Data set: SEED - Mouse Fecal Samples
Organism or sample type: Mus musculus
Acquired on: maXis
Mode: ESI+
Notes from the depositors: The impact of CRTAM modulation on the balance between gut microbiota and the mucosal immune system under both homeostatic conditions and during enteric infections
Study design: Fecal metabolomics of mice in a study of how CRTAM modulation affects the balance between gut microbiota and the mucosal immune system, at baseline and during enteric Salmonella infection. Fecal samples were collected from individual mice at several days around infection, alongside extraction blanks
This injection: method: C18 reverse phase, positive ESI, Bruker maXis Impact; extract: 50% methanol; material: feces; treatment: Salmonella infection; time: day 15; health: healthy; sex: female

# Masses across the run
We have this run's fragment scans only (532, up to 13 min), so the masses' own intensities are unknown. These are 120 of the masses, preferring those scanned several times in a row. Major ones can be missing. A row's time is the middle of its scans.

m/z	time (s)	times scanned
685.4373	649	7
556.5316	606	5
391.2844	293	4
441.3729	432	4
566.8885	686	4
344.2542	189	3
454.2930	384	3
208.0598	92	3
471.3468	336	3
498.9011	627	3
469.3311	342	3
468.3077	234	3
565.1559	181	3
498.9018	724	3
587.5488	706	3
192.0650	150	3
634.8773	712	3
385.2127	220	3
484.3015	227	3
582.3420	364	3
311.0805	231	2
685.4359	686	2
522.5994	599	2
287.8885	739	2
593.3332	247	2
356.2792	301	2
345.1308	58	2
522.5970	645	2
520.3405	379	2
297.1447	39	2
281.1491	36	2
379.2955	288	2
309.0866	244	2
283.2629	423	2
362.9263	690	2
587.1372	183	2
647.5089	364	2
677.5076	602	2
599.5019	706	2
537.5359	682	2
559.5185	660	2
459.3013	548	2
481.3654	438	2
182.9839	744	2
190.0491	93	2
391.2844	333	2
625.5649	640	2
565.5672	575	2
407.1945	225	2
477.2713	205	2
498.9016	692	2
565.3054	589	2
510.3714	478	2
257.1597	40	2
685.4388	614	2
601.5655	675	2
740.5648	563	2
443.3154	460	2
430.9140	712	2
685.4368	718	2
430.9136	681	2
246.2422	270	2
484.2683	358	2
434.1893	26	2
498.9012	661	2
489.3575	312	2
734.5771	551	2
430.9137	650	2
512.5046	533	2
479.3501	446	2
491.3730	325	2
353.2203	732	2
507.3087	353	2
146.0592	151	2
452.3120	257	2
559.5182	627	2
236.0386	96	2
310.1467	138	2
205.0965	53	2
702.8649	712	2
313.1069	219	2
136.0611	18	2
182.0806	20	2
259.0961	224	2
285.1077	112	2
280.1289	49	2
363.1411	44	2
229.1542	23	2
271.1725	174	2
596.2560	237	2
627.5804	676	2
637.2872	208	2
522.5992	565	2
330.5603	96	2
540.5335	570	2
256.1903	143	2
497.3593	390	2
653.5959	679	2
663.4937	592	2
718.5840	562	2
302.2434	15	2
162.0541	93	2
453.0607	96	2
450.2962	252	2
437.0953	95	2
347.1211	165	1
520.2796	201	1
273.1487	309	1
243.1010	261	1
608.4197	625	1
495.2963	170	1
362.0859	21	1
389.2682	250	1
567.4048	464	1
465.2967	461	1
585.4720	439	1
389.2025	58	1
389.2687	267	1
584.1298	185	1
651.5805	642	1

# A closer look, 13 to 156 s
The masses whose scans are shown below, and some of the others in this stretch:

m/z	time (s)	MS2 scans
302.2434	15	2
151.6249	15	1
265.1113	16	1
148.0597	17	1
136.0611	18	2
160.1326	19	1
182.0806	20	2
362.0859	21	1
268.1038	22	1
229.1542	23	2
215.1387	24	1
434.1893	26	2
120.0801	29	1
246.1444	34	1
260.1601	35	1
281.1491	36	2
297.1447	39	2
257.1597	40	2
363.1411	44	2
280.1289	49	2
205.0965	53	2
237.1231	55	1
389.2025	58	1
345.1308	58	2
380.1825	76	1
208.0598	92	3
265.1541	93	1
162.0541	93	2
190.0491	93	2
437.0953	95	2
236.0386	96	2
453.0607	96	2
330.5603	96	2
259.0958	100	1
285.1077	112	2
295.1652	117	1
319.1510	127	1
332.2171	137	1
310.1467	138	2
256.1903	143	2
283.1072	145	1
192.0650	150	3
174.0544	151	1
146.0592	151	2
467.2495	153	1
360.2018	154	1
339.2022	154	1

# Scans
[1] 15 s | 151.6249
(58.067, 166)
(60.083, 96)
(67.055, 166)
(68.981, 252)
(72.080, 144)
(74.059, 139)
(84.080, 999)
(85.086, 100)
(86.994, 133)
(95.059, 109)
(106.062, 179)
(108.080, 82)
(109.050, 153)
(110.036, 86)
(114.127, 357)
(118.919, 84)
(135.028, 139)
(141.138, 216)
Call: No confident match or formula.

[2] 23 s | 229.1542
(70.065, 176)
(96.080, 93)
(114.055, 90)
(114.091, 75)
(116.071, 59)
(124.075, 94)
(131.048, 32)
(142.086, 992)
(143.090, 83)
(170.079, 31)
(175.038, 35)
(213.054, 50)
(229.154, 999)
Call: Tentatively Tmap, CC(C(=O)N1CCCC1C(=O)[O-])[N+](C)(C)C (C11H21N2O3, [M]+).
Possible structures (probability):
Tmap, CC(C(=O)N1CCCC1C(=O)[O-])[N+](C)(C)C as [M]+ 0.65
C[N+](C)(C)CCC(=O)N1CCCC1C(=O)O as [M]+ (in silico) 0.03
something else 0.32
Assigned peaks:
m/z 229.154 C11H21N2O3+ precursor
m/z 142.086 C7H12NO2+ (loss of C4H9NO)
m/z 124.075 C7H10NO+
m/z 116.071 C5H10NO2+
m/z 114.091 C6H12NO+
m/z 114.055 C5H8NO2+
m/z 96.080 C6H10N+
m/z 70.065 C4H8N+

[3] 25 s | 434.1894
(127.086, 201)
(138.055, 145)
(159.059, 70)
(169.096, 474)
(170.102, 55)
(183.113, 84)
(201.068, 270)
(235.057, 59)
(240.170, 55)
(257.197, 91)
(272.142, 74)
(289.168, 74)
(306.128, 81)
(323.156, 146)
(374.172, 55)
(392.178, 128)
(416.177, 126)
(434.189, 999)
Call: C17H32N5O4S2+; most likely C17H31N5O4S2 as [M+H]+. No structure assigned. This scan alone may not settle the call.
Assigned peaks:
m/z 434.189 C17H32N5O4S2+ precursor
m/z 416.177 C17H30N5O3S2+ (loss of H2O)
m/z 323.156 C12H27N4O2S2+
m/z 306.128 C12H24N3O2S2+
m/z 289.168 C12H25N4O2S+
m/z 272.142 C12H22N3O2S+
m/z 257.197 C12H25N4O2+
m/z 240.170 C12H22N3O2+
m/z 201.068 C8H13N2O2S+
m/z 169.096 C8H13N2O2+
m/z 138.055 C7H8NO2+
m/z 127.086 C6H11N2O+

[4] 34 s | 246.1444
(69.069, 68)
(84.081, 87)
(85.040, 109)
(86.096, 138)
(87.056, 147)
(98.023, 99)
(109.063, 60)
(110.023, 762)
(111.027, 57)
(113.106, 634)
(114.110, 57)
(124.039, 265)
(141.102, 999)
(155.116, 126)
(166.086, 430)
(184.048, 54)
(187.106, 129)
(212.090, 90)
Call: Tentatively Asn-Leu, CC(C)CC(NC(=O)C(N)CC(N)=O)C(=O)O or a related isomer (C10H19N3O4, [M+H]+). Likely class: Carboxylic acids and derivatives.
Assigned peaks:
m/z 187.106 C8H15N2O3+ (loss of C2H5NO)
m/z 166.086 C9H12NO2+
m/z 155.116 C8H15N2O+ (loss of C2H5NO3)
m/z 141.102 C7H13N2O+
m/z 124.039 C6H6NO2+
m/z 113.106 C6H13N2+
m/z 110.023 C5H4NO2+
m/z 98.023 C4H4NO2+
m/z 87.056 C3H7N2O+
m/z 86.096 C5H12N+
m/z 85.040 C3H5N2O+
m/z 84.081 C5H10N+
m/z 69.069 C5H9+

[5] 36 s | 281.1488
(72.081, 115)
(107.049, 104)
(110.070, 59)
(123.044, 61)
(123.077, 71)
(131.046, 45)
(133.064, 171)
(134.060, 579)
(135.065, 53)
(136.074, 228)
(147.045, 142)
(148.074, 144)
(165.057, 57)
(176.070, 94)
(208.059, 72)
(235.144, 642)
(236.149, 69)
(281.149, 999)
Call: C14H21N2O4+; most likely C14H20N2O4 as [M+H]+. No structure assigned. Likely class: Carboxylic acids and derivatives.
Possible structures for C14H20N2O4 [M+H]+ (probability):
CCCNCC(=O)NC(Cc1ccc(O)cc1)C(=O)O 0.11
CC(C)NCC(=O)NC(Cc1ccc(O)cc1)C(=O)O 0.08
2-(5-aminopentanoylamino)-3-(4-hydroxyphenyl)propanoic acid, NCCCCC(=O)NC(Cc1ccc(O)cc1)C(=O)O 0.07
something else 0.74
Assigned peaks:
m/z 281.149 C14H21N2O4+ precursor
m/z 235.144 C13H19N2O2+ (loss of CH2O2)
m/z 208.059 C10H10NO4+ (loss of C4H11N)
m/z 176.070 C10H10NO2+
m/z 148.074 C9H10NO+
m/z 134.060 C8H8NO+
m/z 133.064 C9H9O+
m/z 123.044 C7H7O2+
m/z 107.049 C7H7O+
m/z 72.081 C4H10N+

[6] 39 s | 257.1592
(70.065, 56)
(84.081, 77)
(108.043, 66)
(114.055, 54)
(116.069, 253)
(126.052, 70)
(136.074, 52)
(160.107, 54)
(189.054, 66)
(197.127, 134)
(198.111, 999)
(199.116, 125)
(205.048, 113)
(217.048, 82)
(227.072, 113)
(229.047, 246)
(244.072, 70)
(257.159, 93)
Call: C11H21N4O3+; most likely C11H20N4O3 as [M+H]+. No structure assigned.
Possible structures for C11H20N4O3 [M+H]+ (probability):
NC(N)=NCCCCC(=O)N1CCCC1C(=O)O (in silico) 0.17
something else 0.83
Assigned peaks:
m/z 257.159 C11H21N4O3+ precursor
m/z 198.111 C10H16NO3+ (loss of CH5N3)
m/z 197.127 C10H17N2O2+ (loss of CH4N2O)
m/z 160.107 C6H14N3O2+ (loss of C5H7NO)
m/z 116.069 C5H10NO2+
m/z 108.043 C6H6NO+
m/z 84.081 C5H10N+
m/z 70.065 C4H8N+

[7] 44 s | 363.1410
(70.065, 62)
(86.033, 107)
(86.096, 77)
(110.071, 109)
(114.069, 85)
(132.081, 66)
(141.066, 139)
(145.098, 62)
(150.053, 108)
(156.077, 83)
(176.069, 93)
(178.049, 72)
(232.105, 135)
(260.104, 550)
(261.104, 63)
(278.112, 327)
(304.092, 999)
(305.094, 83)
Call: Low-mass fragments fit 132.081 C9H10N+, 86.096 C5H12N+, 70.065 C4H8N+.

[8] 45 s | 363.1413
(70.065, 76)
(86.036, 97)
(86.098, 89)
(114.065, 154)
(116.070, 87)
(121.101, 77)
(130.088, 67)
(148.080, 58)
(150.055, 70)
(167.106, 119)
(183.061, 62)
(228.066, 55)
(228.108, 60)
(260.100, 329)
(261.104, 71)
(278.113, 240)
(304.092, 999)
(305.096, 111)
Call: Low-mass fragments fit 121.101 C9H13+, 116.070 C5H10NO2+, 70.065 C4H8N+.

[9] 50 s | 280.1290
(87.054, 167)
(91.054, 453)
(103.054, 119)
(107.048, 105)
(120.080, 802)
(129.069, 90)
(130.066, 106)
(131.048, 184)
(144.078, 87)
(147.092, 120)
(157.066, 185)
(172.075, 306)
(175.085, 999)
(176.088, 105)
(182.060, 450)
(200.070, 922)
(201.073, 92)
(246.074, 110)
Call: Tentative: asparaginyl-phenylalanine (C13H17N3O4, [M+H]+), NC(=O)CC(N)C(=O)NC(Cc1ccccc1)C(=O)O, or a close isomer. Belongs to Organic acids and derivatives / Carboxylic acids and derivatives.
Assigned peaks:
m/z 200.070 C12H10NO2+
m/z 182.060 C12H8NO+
m/z 175.085 C10H11N2O+
m/z 172.075 C11H10NO+
m/z 147.092 C9H11N2+
m/z 131.048 C9H7O+
m/z 120.080 C8H10N+
m/z 107.048 C7H7O+
m/z 103.054 C8H7+
m/z 91.054 C7H7+
m/z 87.054 C3H7N2O+

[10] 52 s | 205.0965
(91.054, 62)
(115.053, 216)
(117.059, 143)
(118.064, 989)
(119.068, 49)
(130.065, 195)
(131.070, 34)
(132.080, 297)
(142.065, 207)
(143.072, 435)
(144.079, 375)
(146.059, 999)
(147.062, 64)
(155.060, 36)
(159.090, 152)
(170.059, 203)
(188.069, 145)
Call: C11H12N2O2, seen as [M+H]+. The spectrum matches Tryptophan, NC(Cc1c[nH]c2ccccc12)C(=O)O (MSI level 2). No standard was run, so an isomer is possible. Class: Indoles and derivatives.
Assigned peaks:
m/z 188.069 C11H10NO2+ (loss of NH3)
m/z 170.059 C11H8NO+ (loss of H2O + NH3)
m/z 159.090 C10H11N2+ tryptophan immonium
m/z 146.059 C9H8NO+ (loss of C2H5NO)
m/z 144.079 C10H10N+ (loss of CH3NO2)
m/z 143.072 C10H9N+•
m/z 142.065 C10H8N+ (loss of CH5NO2)
m/z 132.080 C9H10N+ (loss of C2H3NO2)
m/z 130.065 C9H8N+ indolylmethyl (quinolinium)
m/z 118.064 C8H8N+ (loss of C3H5NO2)
m/z 115.053 C9H7+ (loss of C2H6N2O2)
m/z 91.054 C7H7+

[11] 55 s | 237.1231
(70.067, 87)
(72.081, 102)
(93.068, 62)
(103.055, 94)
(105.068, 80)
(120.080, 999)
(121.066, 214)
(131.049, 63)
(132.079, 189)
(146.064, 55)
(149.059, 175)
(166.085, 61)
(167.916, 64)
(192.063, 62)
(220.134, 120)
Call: C12H17N2O3+; most likely C12H16N2O3 as [M+H]+. No structure assigned. This scan alone may not settle the call.
Assigned peaks:
m/z 166.085 C9H12NO2+ (loss of C3H5NO)
m/z 149.059 C9H9O2+ (loss of C3H8N2O)
m/z 131.049 C9H7O+
m/z 120.080 C8H10N+
m/z 72.081 C4H10N+

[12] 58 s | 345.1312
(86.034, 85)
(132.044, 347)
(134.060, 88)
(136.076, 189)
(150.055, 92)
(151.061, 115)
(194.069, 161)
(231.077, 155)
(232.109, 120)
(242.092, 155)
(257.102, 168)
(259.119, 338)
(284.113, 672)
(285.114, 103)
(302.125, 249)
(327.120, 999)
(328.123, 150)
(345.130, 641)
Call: Losses from the precursor: H2O to 327.120, HNCO to 302.125.

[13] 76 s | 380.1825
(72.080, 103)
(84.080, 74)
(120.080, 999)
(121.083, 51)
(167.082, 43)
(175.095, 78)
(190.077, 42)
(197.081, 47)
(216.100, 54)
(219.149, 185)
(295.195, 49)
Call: Tentatively Asp-Val-Phe, CC(C)C(NC(=O)C(N)CC(=O)O)C(=O)NC(Cc1ccccc1)C(=O)O or a related isomer (C18H25N3O6, [M+H]+).
Assigned peaks:
m/z 219.149 C13H19N2O+
m/z 216.100 C13H14NO2+
m/z 175.095 C8H15O4+
m/z 120.080 C8H10N+
m/z 84.080 C5H10N+
m/z 72.080 C4H10N+

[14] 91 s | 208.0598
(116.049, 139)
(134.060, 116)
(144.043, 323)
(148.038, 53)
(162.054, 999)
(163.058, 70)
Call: C10H10NO4+; most likely C10H9NO4 as [M+H]+. No structure assigned. Likely class: Indoles and derivatives.
Possible structures for C10H9NO4 [M+H]+ (probability):
2-(7-hydroxy-2-oxo-1,3-dihydroindol-3-yl)acetic acid, O=C(O)CC1C(=O)Nc2c(O)cccc21 0.14
2-(6-hydroxy-2-oxo-1,3-dihydroindol-3-yl)acetic acid, O=C(O)CC1C(=O)Nc2cc(O)ccc21 0.05
2-(5-hydroxy-2-oxo-1,3-dihydroindol-3-yl)acetic acid, O=C(O)CC1C(=O)Nc2ccc(O)cc21 (in silico) 0.03
something else 0.78
Assigned peaks:
m/z 162.054 C9H8NO2+ (loss of CH2O2)
m/z 148.038 C8H6NO2+ (loss of C2H4O2)
m/z 144.043 C9H6NO+ (loss of CH2O2 + H2O)
m/z 134.060 C8H8NO+ (loss of C2H2O3)
m/z 116.049 C8H6N+ (loss of C2H4O4)

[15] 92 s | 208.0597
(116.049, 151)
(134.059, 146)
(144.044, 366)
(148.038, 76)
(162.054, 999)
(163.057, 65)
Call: C10H10NO4+; most likely C10H9NO4 as [M+H]+. No structure assigned. Likely class: Indoles and derivatives.
Possible structures for C10H9NO4 [M+H]+ (probability):
2-(7-hydroxy-2-oxo-1,3-dihydroindol-3-yl)acetic acid, O=C(O)CC1C(=O)Nc2c(O)cccc21 0.14
2-(6-hydroxy-2-oxo-1,3-dihydroindol-3-yl)acetic acid, O=C(O)CC1C(=O)Nc2cc(O)ccc21 0.05
2-(5-hydroxy-2-oxo-1,3-dihydroindol-3-yl)acetic acid, O=C(O)CC1C(=O)Nc2ccc(O)cc21 (in silico) 0.03
something else 0.78
Assigned peaks:
m/z 162.054 C9H8NO2+ (loss of CH2O2)
m/z 148.038 C8H6NO2+ (loss of C2H4O2)
m/z 144.044 C9H6NO+ (loss of CH2O2 + H2O)
m/z 134.059 C8H8NO+ (loss of C2H2O3)
m/z 116.049 C8H6N+ (loss of C2H4O4)

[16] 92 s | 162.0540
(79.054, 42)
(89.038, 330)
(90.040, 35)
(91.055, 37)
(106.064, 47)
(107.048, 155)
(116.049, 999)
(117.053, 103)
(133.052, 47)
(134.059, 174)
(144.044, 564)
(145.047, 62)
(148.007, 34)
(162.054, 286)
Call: Ion formula C9H8NO2+; adduct and structure open. Likely class: Quinolines and derivatives.
Assigned peaks:
m/z 162.054 C9H8NO2+ precursor
m/z 144.044 C9H6NO+ (loss of H2O)
m/z 134.059 C8H8NO+ (loss of CO)
m/z 116.049 C8H6N+ (loss of CH2O2)
m/z 107.048 C7H7O+ (loss of C2HNO)
m/z 89.038 C7H5+ (loss of C2H3NO2)
m/z 79.054 C6H7+ (loss of C3HNO2)

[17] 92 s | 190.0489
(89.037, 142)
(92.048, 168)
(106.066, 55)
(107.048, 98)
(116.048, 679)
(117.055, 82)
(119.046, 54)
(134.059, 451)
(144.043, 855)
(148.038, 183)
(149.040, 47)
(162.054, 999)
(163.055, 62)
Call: Elutes with scan 14, and together they fit one molecule, C10H9NO4, as [M+H]+ there and [M+H-H2O]+ here. The ion is then C10H8NO3+.
Assigned peaks:
m/z 162.054 C9H8NO2+ (loss of CO)
m/z 144.043 C9H6NO+ (loss of CH2O2)
m/z 134.059 C8H8NO+ (loss of C2O2)
m/z 116.048 C8H6N+ (loss of C2H2O3)
m/z 107.048 C7H7O+ (loss of C3HNO2)
m/z 106.066 C7H8N+ (loss of C3O3)
m/z 89.037 C7H5+

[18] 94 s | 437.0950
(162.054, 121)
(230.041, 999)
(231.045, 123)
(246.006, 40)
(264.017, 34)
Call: Elutes with scan 14, and the two masses fit one molecule, C10H9NO4, as [M+H]+ there and [2M+Na]+ here. The ion is then C20H18N2NaO8+.
Assigned peaks:
m/z 230.041 C10H9NNaO4+
m/z 162.054 C9H8NO2+

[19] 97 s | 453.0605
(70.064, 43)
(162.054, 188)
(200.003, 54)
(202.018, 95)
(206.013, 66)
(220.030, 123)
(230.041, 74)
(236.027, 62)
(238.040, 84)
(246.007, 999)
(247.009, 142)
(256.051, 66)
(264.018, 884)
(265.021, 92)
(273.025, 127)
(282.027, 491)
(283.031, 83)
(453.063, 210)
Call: Ranked ion formulas (unconfirmed): C18H17N2O10S+ 0.27.

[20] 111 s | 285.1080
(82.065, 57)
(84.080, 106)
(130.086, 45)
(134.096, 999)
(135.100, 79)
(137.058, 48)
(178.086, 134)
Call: Ranked ion formulas (unconfirmed): C12H17N2O6+ 0.76. If right, neutral C12H16N2O6, [M+H]+. Assuming C12H17N2O6+: assigned product ions: 178.086 C10H12NO2+, 134.096 C9H12N+, 130.086 C6H12NO2+, 84.080 C5H10N+, 82.065 C5H8N+.

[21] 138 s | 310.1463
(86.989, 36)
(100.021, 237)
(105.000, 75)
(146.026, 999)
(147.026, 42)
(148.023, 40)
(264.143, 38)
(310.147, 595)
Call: Level 4: C16H23NO3S | [M+H]+.
Assigned peaks:
m/z 310.147 C16H24NO3S+ precursor
m/z 147.026 C9H7S+
m/z 146.026 C5H8NO2S+
m/z 105.000 C3H5O2S+
m/z 100.021 C4H6NS+

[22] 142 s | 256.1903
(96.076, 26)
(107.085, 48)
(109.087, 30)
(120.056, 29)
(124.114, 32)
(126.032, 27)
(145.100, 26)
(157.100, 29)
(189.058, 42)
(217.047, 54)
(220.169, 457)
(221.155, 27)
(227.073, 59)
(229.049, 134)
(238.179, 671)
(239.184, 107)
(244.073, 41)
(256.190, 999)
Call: C14H26NO3+; most likely C14H25NO3 as [M+H]+. No structure assigned. This scan alone may not settle the call.
Assigned peaks:
m/z 256.190 C14H26NO3+ precursor
m/z 238.179 C14H24NO2+ (loss of H2O)
m/z 220.169 C14H22NO+ (loss of 2 H2O)
m/z 157.100 C12H13+
m/z 107.085 C8H11+

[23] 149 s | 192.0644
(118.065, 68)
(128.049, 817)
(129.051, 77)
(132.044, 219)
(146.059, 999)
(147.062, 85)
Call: [M+H]+ of (2-oxo-2,3-dihydro-1H-indol-3-yl)acetic acid (C10H9NO3); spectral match. O=C(O)CC1C(O)=Nc2ccccc21. Class: Organoheterocyclic compounds / Indoles and derivatives.
Assigned peaks:
m/z 146.059 C9H8NO+ (loss of CH2O2)
m/z 132.044 C8H6NO+ (loss of C2H4O2)
m/z 128.049 C9H6N+ (loss of CH2O2 + H2O)
m/z 118.065 C8H8N+ (loss of C2H2O3)

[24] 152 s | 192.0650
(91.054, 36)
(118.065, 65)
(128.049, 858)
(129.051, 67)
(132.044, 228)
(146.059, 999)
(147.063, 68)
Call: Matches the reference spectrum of (2-oxo-2,3-dihydro-1H-indol-3-yl)acetic acid. Formula C10H9NO3, ion [M+H]+, structure O=C(O)CC1C(O)=Nc2ccccc21. Compound class: Organoheterocyclic compounds / Indoles and derivatives.
Assigned peaks:
m/z 146.059 C9H8NO+ (loss of CH2O2)
m/z 132.044 C8H6NO+ (loss of C2H4O2)
m/z 128.049 C9H6N+ (loss of CH2O2 + H2O)
m/z 118.065 C8H8N+ (loss of C2H2O3)
m/z 91.054 C7H7+ benzyl/tropylium

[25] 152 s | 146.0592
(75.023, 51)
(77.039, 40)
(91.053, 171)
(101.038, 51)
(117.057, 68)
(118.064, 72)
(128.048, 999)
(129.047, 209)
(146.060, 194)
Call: Ion formula C9H8NO+; adduct and structure open. Likely class: Isoquinolines and derivatives. Possibly formed in the source.
Assigned peaks:
m/z 146.060 C9H8NO+ precursor
m/z 128.048 C9H6N+ (loss of H2O)
m/z 118.064 C8H8N+ (loss of CO)
m/z 101.038 C8H5+ (loss of CH3NO)
m/z 91.053 C7H7+ (loss of C2HNO)

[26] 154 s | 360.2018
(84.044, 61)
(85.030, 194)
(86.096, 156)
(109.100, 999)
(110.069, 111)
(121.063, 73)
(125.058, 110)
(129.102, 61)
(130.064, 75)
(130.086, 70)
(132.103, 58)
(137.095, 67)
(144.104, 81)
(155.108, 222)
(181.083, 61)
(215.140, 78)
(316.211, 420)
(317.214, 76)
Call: Losses from the precursor: CO2 to 316.211. Low-mass fragments fit 130.086 C6H12NO2+, 130.064 C9H8N+, 129.102 C6H13N2O+, 109.100 C8H13+, 86.096 C5H12N+, 84.044 C4H6NO+. Commonly read as 86.096 (leucine or isoleucine immonium), though other structures fit.

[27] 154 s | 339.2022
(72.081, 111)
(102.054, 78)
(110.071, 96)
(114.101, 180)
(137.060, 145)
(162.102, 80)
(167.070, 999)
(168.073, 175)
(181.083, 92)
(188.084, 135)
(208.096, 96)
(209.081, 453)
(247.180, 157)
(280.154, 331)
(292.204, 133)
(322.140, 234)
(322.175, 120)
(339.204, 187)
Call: Tentative composition C16H27N4O4+.
Assigned peaks:
m/z 339.204 C16H27N4O4+ precursor
m/z 322.175 C16H24N3O4+ (loss of NH3)
m/z 280.154 C15H22NO4+ (loss of CH5N3)
m/z 247.180 C15H23N2O+ (loss of CH4N2O3)
m/z 208.096 C11H14NO3+
m/z 167.070 C9H11O3+
m/z 162.102 C9H12N3+
m/z 137.060 C8H9O2+
m/z 114.101 C5H12N3+
m/z 110.071 C5H8N3+
m/z 102.054 C4H8NO2+
m/z 72.081 C4H10N+

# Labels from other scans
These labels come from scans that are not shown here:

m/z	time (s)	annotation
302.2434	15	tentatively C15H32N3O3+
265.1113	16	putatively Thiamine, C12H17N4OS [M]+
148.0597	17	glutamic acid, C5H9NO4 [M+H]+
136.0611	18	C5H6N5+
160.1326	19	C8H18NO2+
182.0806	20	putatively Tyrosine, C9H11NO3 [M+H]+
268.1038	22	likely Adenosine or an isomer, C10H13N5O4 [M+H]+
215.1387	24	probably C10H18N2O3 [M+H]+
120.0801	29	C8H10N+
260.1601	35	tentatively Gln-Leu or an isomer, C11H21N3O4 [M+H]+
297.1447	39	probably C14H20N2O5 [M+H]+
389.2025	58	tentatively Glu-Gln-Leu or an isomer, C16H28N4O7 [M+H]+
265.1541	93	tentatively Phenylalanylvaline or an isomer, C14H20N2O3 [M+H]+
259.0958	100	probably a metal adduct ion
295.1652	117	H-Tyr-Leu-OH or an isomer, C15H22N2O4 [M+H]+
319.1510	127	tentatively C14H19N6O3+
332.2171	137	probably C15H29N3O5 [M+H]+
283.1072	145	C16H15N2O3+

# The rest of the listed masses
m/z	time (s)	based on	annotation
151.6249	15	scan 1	unlabelled
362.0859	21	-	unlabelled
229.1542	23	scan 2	tentatively Tmap, C11H21N2O3 [M]+
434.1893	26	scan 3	probably C17H31N5O4S2 [M+H]+
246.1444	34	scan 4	tentatively Asn-Leu or an isomer, C10H19N3O4 [M+H]+
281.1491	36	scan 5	probably C14H20N2O4 [M+H]+
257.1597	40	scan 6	probably C11H20N4O3 [M+H]+
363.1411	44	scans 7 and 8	unlabelled
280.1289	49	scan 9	tentatively asparaginyl-phenylalanine or an isomer, C13H17N3O4 [M+H]+
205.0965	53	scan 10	putatively Tryptophan, C11H12N2O2 [M+H]+
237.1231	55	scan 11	probably C12H16N2O3 [M+H]+
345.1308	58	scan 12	unlabelled
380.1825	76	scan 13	tentatively Asp-Val-Phe or an isomer, C18H25N3O6 [M+H]+
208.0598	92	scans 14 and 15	probably C10H9NO4 [M+H]+
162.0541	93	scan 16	C9H8NO2+
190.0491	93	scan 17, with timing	probably [M+H-H2O]+ of the molecule that gives 208.0598 (C10H9NO4)
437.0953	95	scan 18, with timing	probably [2M+Na]+ of the molecule that gives 208.0598 (C10H9NO4)
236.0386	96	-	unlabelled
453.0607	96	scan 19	unlabelled
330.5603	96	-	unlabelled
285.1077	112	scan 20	unlabelled
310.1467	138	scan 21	probably C16H23NO3S [M+H]+
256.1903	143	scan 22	probably C14H25NO3 [M+H]+
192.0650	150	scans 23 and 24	putatively (2-oxo-2,3-dihydro-1H-indol-3-yl)acetic acid, C10H9NO3 [M+H]+
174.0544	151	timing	probably [M+H-H2O]+ of the molecule that gives 192.0650 (putatively (2-oxo-2,3-dihydro-1H-indol-3-yl)acetic acid)
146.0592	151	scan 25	C9H8NO+
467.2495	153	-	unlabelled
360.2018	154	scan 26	unlabelled
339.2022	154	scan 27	tentatively C16H27N4O4+

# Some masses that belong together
- At 92 s, 3 masses probably come from one molecule, C10H9NO4: 208.0598 [M+H]+, 190.0491 [M+H-H2O]+ and 437.0953 [2M+Na]+.
- At 150 s, 2 masses probably come from one molecule, putatively (2-oxo-2,3-dihydro-1H-indol-3-yl)acetic acid (C10H9NO3): 192.0650 [M+H]+ and 174.0544 [M+H-H2O]+.